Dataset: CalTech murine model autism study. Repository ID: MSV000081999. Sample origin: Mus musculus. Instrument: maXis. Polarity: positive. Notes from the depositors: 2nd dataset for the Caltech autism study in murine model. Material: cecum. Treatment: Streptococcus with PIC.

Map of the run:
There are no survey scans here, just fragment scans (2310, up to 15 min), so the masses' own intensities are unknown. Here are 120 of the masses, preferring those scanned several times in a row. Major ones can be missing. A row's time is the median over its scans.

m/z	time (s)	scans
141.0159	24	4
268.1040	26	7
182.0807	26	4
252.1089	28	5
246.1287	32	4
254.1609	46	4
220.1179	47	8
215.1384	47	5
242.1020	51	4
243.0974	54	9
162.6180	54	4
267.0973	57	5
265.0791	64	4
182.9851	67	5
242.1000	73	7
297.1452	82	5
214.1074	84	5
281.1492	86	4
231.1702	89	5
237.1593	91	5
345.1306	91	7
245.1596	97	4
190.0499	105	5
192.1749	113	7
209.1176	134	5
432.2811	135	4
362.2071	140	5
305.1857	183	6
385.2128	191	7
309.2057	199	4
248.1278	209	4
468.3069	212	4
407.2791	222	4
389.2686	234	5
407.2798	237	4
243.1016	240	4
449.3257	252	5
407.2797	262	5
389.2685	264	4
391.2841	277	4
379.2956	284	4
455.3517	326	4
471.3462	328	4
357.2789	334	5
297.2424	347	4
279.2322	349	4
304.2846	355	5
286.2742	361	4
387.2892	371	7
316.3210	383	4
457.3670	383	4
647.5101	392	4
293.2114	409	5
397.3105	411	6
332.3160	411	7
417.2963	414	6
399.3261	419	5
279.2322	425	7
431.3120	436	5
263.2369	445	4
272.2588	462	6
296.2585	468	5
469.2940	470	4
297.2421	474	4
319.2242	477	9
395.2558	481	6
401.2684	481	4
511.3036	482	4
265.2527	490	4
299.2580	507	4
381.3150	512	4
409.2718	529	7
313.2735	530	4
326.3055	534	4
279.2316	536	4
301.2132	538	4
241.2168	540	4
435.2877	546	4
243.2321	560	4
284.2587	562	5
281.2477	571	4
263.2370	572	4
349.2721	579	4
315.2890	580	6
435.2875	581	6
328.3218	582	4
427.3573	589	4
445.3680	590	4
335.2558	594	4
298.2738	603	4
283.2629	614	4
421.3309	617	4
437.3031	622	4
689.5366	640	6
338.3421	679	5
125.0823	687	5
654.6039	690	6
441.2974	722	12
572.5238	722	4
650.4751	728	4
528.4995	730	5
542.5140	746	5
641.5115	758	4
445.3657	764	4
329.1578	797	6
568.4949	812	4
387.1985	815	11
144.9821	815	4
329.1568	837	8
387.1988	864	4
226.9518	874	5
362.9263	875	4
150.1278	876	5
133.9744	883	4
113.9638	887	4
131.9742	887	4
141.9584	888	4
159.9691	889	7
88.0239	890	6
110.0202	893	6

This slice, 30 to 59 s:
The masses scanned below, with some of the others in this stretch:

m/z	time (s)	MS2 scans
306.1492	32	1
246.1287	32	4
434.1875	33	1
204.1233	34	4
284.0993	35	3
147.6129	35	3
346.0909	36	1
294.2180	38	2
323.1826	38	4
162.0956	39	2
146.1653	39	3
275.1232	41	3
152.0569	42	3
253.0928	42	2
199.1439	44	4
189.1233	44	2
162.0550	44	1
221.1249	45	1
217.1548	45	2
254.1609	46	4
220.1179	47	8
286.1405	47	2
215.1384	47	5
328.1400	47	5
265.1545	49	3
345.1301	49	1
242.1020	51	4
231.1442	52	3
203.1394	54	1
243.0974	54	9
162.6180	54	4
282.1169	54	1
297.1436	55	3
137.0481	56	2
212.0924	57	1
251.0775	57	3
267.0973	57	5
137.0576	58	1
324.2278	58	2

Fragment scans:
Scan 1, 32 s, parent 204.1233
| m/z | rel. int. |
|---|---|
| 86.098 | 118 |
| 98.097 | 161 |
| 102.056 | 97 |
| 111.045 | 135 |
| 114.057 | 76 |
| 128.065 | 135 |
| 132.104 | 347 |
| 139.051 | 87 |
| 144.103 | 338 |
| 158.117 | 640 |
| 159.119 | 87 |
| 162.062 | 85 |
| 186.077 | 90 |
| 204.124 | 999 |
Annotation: Ion formula C9H18NO4+; adduct and structure open. Confidence 1.00. Likely class: Carboxylic acids and derivatives.
Fragment ions: 98.097 C6H12N+; 102.056 C4H8NO2+; 111.045 C6H7O2+; 144.103 C7H14NO2+ (C2H4O2 lost); 158.117 C8H16NO2+ (CH2O2 lost); 204.124 C9H18NO4+ precursor

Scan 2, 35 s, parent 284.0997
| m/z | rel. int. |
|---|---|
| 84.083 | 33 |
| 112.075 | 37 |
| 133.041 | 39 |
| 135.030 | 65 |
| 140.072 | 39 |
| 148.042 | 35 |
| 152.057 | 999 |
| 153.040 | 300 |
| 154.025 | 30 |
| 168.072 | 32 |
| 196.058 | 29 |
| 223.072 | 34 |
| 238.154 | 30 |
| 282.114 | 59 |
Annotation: C10H14N5O5+; most likely C10H13N5O5 as [M+H]+. No structure assigned. Confidence 0.93. Likely class: Purine nucleosides.
Fragment ions: 135.030 C5H3N4O+; 152.057 C5H6N5O+; 153.040 C5H5N4O2+
Chance of each structure for C10H13N5O5 [M+H]+: Guanosine, Nc1nc2c(ncn2C2OC(CO)C(O)C2O)c(=O)[nH]1 40%; none of these 60%

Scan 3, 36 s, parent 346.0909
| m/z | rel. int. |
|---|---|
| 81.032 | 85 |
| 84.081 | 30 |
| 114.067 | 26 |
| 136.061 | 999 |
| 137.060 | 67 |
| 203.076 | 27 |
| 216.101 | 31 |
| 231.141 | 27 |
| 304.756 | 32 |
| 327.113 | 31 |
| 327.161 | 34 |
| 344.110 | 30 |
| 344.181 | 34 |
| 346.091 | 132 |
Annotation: C11H17N5O6P+; most likely C11H16N5O6P as [M+H]+. No structure assigned. Confidence 0.91.
Fragment ions: 137.060 C8H9O2+; 346.091 C11H17N5O6P+ precursor
Chance of each structure for C11H16N5O6P [M+H]+: COC1CC(n2cnc3c(N)ncnc32)OC1COP(=O)(O)O 18%; COP(=O)(O)OCC1OC(n2cnc3c(N)ncnc32)CC1O 15%; none of these 67%

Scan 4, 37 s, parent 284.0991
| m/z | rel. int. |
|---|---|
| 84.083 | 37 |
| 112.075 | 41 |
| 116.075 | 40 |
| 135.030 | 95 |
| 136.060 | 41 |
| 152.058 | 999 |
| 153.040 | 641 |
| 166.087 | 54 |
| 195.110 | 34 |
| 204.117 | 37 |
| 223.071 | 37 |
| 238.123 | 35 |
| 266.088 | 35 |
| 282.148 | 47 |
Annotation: C10H14N5O5+; most likely C10H13N5O5 as [M+H]+. No structure assigned. Confidence 0.91. Likely class: Purine nucleosides.
Fragment ions: 112.075 C6H10NO+; 135.030 C5H3N4O+; 136.060 C4H10NO4+; 152.058 C5H6N5O+; 153.040 C5H5N4O2+
Chance of each structure for C10H13N5O5 [M+H]+: Guanosine, Nc1nc2c(ncn2C2OC(CO)C(O)C2O)c(=O)[nH]1 40%; none of these 60%

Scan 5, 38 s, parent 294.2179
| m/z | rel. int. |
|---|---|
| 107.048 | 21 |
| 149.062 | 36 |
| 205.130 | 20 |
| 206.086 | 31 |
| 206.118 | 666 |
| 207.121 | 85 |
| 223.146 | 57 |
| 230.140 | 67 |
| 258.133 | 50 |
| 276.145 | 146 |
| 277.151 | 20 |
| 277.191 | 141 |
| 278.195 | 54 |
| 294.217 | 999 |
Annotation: C16H28N3O2+; most likely C16H27N3O2 as [M+H]+. No structure assigned. Confidence 0.92.
Fragment ions: 206.118 C12H16NO2+ (C4H12N2 lost); 223.146 C12H19N2O2+ (C4H9N lost); 277.191 C16H25N2O2+ (NH3 lost); 294.217 C16H28N3O2+ precursor

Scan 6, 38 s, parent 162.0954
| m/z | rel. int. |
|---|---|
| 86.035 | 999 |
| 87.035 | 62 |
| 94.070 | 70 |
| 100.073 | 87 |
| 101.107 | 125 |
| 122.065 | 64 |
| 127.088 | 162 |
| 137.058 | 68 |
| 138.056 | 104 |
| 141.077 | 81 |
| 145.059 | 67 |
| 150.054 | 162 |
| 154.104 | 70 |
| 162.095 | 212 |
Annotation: Not annotated.

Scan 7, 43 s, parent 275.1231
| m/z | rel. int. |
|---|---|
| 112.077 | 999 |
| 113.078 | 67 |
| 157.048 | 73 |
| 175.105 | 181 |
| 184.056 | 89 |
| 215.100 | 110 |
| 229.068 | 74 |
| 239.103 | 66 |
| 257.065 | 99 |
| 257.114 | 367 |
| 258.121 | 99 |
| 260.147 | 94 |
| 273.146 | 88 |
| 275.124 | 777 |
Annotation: Best ion formula, uncertain: C11H19N2O6+. A better scan would help confirm this. Confidence 0.79.
Fragment ions: 112.077 C6H10NO+; 239.103 C11H15N2O4+ (2 H2O lost); 257.114 C11H17N2O5+ (H2O lost); 275.124 C11H19N2O6+ precursor

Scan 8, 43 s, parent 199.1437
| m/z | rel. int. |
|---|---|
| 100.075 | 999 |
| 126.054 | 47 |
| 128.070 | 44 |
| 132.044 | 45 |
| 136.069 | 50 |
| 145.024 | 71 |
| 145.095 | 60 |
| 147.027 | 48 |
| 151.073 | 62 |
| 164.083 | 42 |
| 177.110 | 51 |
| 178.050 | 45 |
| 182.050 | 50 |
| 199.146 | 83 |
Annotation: Best ion formula, uncertain: C10H19N2O2+. Confidence 0.82.
Fragment ions: 100.075 C5H10NO+ (C5H9NO lost); 128.070 C6H10NO2+ (C4H9N lost); 199.146 C10H19N2O2+ precursor

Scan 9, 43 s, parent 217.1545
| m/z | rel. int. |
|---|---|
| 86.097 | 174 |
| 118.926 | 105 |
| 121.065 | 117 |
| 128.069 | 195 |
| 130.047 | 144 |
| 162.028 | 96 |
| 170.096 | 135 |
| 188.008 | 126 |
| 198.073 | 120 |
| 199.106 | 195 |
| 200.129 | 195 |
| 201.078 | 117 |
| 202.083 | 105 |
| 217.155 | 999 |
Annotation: Best ion formula, uncertain: C10H21N2O3+. A better scan would help confirm this.

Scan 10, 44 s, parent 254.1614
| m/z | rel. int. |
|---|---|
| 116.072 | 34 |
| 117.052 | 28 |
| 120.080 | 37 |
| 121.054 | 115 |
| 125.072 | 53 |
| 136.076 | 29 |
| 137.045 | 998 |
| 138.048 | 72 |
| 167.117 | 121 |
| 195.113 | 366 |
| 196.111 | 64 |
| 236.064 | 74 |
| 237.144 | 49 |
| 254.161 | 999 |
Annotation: Best ion formula, uncertain: C10H24NO6+. The call may need more than this one scan. Confidence 0.56.
Fragment ions: 137.045 C4H9O5+; 254.161 C10H24NO6+ precursor

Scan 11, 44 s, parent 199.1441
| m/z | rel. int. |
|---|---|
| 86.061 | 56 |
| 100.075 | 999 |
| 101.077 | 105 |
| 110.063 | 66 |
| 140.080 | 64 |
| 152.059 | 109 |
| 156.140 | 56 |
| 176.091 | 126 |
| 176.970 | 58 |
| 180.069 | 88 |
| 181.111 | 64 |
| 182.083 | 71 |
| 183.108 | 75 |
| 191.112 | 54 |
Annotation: Best ion formula, uncertain: C10H19N2O2+. Confidence 0.81.
Fragment ions: 86.061 C4H8NO+; 100.075 C5H10NO+ (C5H9NO lost); 156.140 C9H18NO+ (HNCO lost)

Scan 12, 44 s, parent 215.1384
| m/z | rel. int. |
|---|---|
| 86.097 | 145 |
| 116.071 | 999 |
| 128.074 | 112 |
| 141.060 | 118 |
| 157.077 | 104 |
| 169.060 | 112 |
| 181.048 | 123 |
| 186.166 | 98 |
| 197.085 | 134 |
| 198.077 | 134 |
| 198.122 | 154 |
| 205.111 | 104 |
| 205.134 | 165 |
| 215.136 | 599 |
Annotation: Mass differences fit C5H7NO3 to 86.097. Fragments with one fitting formula: 116.071 C5H10NO2+, 86.097 C5H12N+.

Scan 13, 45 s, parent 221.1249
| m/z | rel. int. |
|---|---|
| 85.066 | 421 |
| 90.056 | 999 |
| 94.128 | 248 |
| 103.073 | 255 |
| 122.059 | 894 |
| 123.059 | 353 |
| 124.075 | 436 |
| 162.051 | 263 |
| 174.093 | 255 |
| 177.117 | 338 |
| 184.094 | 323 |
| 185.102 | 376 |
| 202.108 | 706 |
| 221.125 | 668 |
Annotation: Best ion formula, uncertain: C10H18N2NaO2+. Another ion of the same compound would help confirm this.

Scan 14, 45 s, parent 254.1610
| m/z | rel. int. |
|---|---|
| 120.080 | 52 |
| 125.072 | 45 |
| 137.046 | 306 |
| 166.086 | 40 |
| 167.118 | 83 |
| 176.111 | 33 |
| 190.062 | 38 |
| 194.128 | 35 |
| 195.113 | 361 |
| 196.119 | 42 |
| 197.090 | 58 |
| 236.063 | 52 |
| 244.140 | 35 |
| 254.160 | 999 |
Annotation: Best ion formula, uncertain: C11H20N5O2+. The call may need more than this one scan. Confidence 0.61.
Fragment ions: 120.080 C8H10N+; 125.072 C6H9N2O+; 137.046 C5H5N4O+; 166.086 C9H12NO2+ (C2H8N4 lost); 167.118 C9H15N2O+ (C2H5N3O lost); 194.128 C10H16N3O+ (CH4N2O lost); 195.113 C10H15N2O2+ (CH5N3 lost); 254.160 C11H20N5O2+ precursor
Chance of each structure for C11H19N5O2 [M+H]+: Verpacamide A, NC(N)=NCCCC1NC(=O)C2CCCN2C1=O 30%; none of these 70%

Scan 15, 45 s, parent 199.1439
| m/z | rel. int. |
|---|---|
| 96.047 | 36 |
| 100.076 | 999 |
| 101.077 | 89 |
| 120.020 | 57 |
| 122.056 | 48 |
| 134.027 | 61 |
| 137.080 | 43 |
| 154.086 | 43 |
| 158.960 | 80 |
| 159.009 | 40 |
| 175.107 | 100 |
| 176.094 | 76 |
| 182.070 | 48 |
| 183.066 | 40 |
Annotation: Ion formula C10H19N2O2+; adduct and structure open. Confidence 0.94.
Fragment ions: 100.076 C5H10NO+ (C5H9NO lost); 154.086 C8H12NO2+ (C2H7N lost)

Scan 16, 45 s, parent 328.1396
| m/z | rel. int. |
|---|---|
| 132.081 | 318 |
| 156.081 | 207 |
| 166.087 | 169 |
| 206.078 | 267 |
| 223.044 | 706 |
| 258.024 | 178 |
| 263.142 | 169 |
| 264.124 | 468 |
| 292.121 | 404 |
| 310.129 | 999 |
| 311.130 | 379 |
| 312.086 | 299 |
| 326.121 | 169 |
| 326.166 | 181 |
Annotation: Mass differences fit H2O to 310.129, CH2O2 + H2O to 264.124, C6H10O5 to 166.087. Fragments with one fitting formula: 156.081 C11H10N+, 132.081 C9H10N+.

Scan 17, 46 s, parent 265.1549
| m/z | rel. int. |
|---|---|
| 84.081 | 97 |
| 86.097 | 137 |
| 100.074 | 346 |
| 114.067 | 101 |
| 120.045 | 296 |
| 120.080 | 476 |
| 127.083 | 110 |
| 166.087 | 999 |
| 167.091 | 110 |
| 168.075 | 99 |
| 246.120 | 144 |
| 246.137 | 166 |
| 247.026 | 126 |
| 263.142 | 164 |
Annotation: C14H21N2O3+; most likely C14H20N2O3 as [M+H]+. No structure assigned. Confidence 0.83. Likely class: Carboxylic acids and derivatives.
Fragment ions: 84.081 C5H10N+; 86.097 C5H12N+; 120.045 C7H6NO+; 120.080 C8H10N+; 166.087 C9H12NO2+ (C5H9NO lost)
Chance of each structure for C14H20N2O3 [M+H]+: 2-(5-aminopentanoylamino)-3-phenylpropanoic acid, NCCCCC(=O)NC(Cc1ccccc1)C(=O)O 32%; none of these 68%

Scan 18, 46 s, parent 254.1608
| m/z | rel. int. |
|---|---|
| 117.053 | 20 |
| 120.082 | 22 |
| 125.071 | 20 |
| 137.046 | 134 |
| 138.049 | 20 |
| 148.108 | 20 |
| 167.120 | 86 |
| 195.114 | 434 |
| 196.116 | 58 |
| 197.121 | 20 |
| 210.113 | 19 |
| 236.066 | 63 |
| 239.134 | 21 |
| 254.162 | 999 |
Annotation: Best ion formula, uncertain: C10H24NO6+. The call may need more than this one scan.

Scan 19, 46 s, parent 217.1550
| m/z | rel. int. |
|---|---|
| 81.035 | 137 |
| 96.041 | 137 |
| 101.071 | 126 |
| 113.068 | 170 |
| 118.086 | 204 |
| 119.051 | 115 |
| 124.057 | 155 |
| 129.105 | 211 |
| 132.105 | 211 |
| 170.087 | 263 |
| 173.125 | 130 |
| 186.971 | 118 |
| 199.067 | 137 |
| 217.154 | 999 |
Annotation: Best ion formula, uncertain: C10H21N2O3+. A better scan would help confirm this.

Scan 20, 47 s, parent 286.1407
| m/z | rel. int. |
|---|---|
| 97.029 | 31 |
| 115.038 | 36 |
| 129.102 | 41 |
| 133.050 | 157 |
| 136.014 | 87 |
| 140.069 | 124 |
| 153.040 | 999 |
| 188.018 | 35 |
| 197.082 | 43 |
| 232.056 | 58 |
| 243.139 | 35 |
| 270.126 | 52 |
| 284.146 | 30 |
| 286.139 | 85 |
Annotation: Ranked ion formulas (unconfirmed): C10H25NO6P+ 0.18.

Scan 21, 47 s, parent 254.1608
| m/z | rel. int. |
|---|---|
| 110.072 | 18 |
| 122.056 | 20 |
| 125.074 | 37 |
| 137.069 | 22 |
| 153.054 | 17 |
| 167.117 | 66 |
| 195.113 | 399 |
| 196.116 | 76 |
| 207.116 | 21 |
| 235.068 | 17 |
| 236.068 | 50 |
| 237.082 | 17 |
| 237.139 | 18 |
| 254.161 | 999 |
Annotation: Best ion formula, uncertain: C10H24NO6+. The call may need more than this one scan.

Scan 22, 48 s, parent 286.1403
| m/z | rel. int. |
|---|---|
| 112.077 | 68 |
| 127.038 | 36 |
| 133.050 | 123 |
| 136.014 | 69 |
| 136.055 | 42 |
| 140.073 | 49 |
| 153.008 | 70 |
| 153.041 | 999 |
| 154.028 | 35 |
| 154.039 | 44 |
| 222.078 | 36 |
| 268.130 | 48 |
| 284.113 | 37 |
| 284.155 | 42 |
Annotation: Fragments with one fitting formula: 112.077 C6H10NO+. Ranked ion formulas (unconfirmed): C12H20N3O5+ 0.24.

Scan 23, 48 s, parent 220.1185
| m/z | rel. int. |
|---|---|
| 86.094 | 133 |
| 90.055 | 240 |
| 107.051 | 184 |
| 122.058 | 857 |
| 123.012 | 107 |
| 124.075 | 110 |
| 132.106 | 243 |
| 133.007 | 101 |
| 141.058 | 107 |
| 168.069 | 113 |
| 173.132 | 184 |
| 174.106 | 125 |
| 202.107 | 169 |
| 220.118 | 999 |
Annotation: Tentatively pantothenic acid, CC(C)(CO)C(O)C(=O)NCCC(=O)O (C9H17NO5, [M+H]+).

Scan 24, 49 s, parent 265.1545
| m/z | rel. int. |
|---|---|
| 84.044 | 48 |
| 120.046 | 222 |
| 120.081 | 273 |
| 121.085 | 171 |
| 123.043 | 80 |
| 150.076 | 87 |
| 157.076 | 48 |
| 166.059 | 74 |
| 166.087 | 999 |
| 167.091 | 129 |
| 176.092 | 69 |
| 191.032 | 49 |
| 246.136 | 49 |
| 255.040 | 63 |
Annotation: C14H21N2O3+; most likely C14H20N2O3 as [M+H]+. No structure assigned. Confidence 0.83. Likely class: Carboxylic acids and derivatives.
Fragment ions: 84.044 C4H6NO+; 120.046 C7H6NO+; 120.081 C8H10N+; 121.085 C5H13O3+; 123.043 C7H7O2+; 166.087 C9H12NO2+ (C5H9NO lost)
Chance of each structure for C14H20N2O3 [M+H]+: 2-(5-aminopentanoylamino)-3-phenylpropanoic acid, NCCCCC(=O)NC(Cc1ccccc1)C(=O)O 29%; 2-(4-aminopentanoylamino)-3-phenylpropanoic acid, CC(N)CCC(=O)NC(Cc1ccccc1)C(=O)O 3%; none of these 68%

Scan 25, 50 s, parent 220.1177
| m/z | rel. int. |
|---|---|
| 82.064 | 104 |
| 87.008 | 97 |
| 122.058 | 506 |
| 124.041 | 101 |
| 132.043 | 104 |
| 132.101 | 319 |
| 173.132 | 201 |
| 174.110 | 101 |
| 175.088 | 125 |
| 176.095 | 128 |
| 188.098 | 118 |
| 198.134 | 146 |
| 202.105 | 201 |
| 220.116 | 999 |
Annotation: Best ion formula, uncertain: C9H18NO5+.

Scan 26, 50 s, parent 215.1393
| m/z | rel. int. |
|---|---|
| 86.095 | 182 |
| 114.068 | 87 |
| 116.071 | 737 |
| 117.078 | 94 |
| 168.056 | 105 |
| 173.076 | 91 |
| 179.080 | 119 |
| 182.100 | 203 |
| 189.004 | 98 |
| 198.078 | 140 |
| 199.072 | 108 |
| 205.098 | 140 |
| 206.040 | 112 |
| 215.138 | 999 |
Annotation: Best ion formula, uncertain: C10H19N2O3+. Another ion of the same compound would help confirm this.

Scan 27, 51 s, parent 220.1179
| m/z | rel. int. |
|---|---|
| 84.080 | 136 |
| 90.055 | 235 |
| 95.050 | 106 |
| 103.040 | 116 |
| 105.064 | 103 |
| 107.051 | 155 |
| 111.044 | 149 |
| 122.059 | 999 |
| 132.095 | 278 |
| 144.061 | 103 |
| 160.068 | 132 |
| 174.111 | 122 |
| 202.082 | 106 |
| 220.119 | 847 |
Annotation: Best ion formula, uncertain: C9H18NO5+. Confidence 0.87.
Fragment ions: 84.080 C5H10N+; 90.055 C3H8NO2+; 95.050 C6H7O+; 103.040 C4H7O3+; 111.044 C6H7O2+; 174.111 C8H16NO3+ (CH2O2 lost); 220.119 C9H18NO5+ precursor
Chance of each structure for C9H17NO5 [M+H]+: pantothenic acid, CC(C)(CO)C(O)C(=O)NCCC(=O)O 10%; none of these 90%

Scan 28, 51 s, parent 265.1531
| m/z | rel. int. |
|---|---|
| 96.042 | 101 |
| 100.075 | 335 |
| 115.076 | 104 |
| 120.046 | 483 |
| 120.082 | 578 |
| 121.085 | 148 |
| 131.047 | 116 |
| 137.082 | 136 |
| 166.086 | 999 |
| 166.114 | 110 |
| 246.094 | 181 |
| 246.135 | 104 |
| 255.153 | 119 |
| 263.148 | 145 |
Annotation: C14H21N2O3+; most likely C14H20N2O3 as [M+H]+. No structure assigned. A better scan would help confirm this. Confidence 0.77.
Fragment ions: 100.075 C5H10NO+; 115.076 C6H11O2+; 120.046 C7H6NO+; 131.047 C4H7N2O3+; 166.086 C9H12NO2+ (C5H9NO lost)
Chance of each structure for C14H20N2O3 [M+H]+: 2-(5-aminopentanoylamino)-3-phenylpropanoic acid, NCCCCC(=O)NC(Cc1ccccc1)C(=O)O 21%; none of these 79%

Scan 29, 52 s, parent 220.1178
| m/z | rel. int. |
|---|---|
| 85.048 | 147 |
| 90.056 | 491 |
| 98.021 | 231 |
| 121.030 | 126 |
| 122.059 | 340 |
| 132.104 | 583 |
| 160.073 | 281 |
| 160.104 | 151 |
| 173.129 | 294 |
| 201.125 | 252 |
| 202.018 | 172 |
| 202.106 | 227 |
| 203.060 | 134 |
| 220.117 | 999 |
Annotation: C9H18NO5+; most likely C9H17NO5 as [M+H]+. No structure assigned.

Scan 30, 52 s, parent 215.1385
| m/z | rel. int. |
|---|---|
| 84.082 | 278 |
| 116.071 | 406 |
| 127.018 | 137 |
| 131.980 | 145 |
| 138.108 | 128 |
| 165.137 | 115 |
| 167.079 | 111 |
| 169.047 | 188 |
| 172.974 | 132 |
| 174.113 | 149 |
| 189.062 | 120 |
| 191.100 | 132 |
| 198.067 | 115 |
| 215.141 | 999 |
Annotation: Best ion formula, uncertain: C10H19N2O3+. Another ion of the same compound would help confirm this.

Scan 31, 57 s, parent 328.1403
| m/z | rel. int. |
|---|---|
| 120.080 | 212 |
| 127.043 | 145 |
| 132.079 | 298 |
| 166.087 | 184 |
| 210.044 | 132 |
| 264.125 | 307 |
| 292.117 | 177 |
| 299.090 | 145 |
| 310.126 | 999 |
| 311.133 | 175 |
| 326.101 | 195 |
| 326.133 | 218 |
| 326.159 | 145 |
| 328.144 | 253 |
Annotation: Best ion formula, uncertain: C15H22NO7+.

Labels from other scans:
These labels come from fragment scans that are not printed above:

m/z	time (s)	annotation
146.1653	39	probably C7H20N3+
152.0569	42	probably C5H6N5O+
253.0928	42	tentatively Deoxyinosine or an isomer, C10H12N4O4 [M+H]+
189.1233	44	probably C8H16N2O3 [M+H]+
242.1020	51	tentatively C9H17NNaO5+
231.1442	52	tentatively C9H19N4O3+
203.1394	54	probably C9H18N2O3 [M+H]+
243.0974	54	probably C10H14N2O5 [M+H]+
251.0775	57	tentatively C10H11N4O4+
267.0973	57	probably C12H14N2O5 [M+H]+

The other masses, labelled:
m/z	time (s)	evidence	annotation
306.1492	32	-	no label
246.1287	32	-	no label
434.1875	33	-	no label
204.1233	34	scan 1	C9H18NO4+
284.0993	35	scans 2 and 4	probably C10H13N5O5 [M+H]+
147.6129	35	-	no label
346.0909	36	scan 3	probably C11H16N5O6P [M+H]+
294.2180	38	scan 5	probably C16H27N3O2 [M+H]+
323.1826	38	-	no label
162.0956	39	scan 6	no label
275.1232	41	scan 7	tentatively C11H19N2O6+
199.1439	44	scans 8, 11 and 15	tentatively C10H19N2O2+
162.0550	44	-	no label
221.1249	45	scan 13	tentatively C10H18N2NaO2+
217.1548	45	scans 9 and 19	tentatively C10H21N2O3+
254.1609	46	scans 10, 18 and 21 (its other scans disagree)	tentatively C10H24NO6+
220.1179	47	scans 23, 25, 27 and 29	tentatively pantothenic acid, C9H17NO5 [M+H]+
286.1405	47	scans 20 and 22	no label
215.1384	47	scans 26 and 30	tentatively C10H19N2O3+
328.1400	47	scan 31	tentatively C15H22NO7+
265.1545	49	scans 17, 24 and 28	probably C14H20N2O3 [M+H]+
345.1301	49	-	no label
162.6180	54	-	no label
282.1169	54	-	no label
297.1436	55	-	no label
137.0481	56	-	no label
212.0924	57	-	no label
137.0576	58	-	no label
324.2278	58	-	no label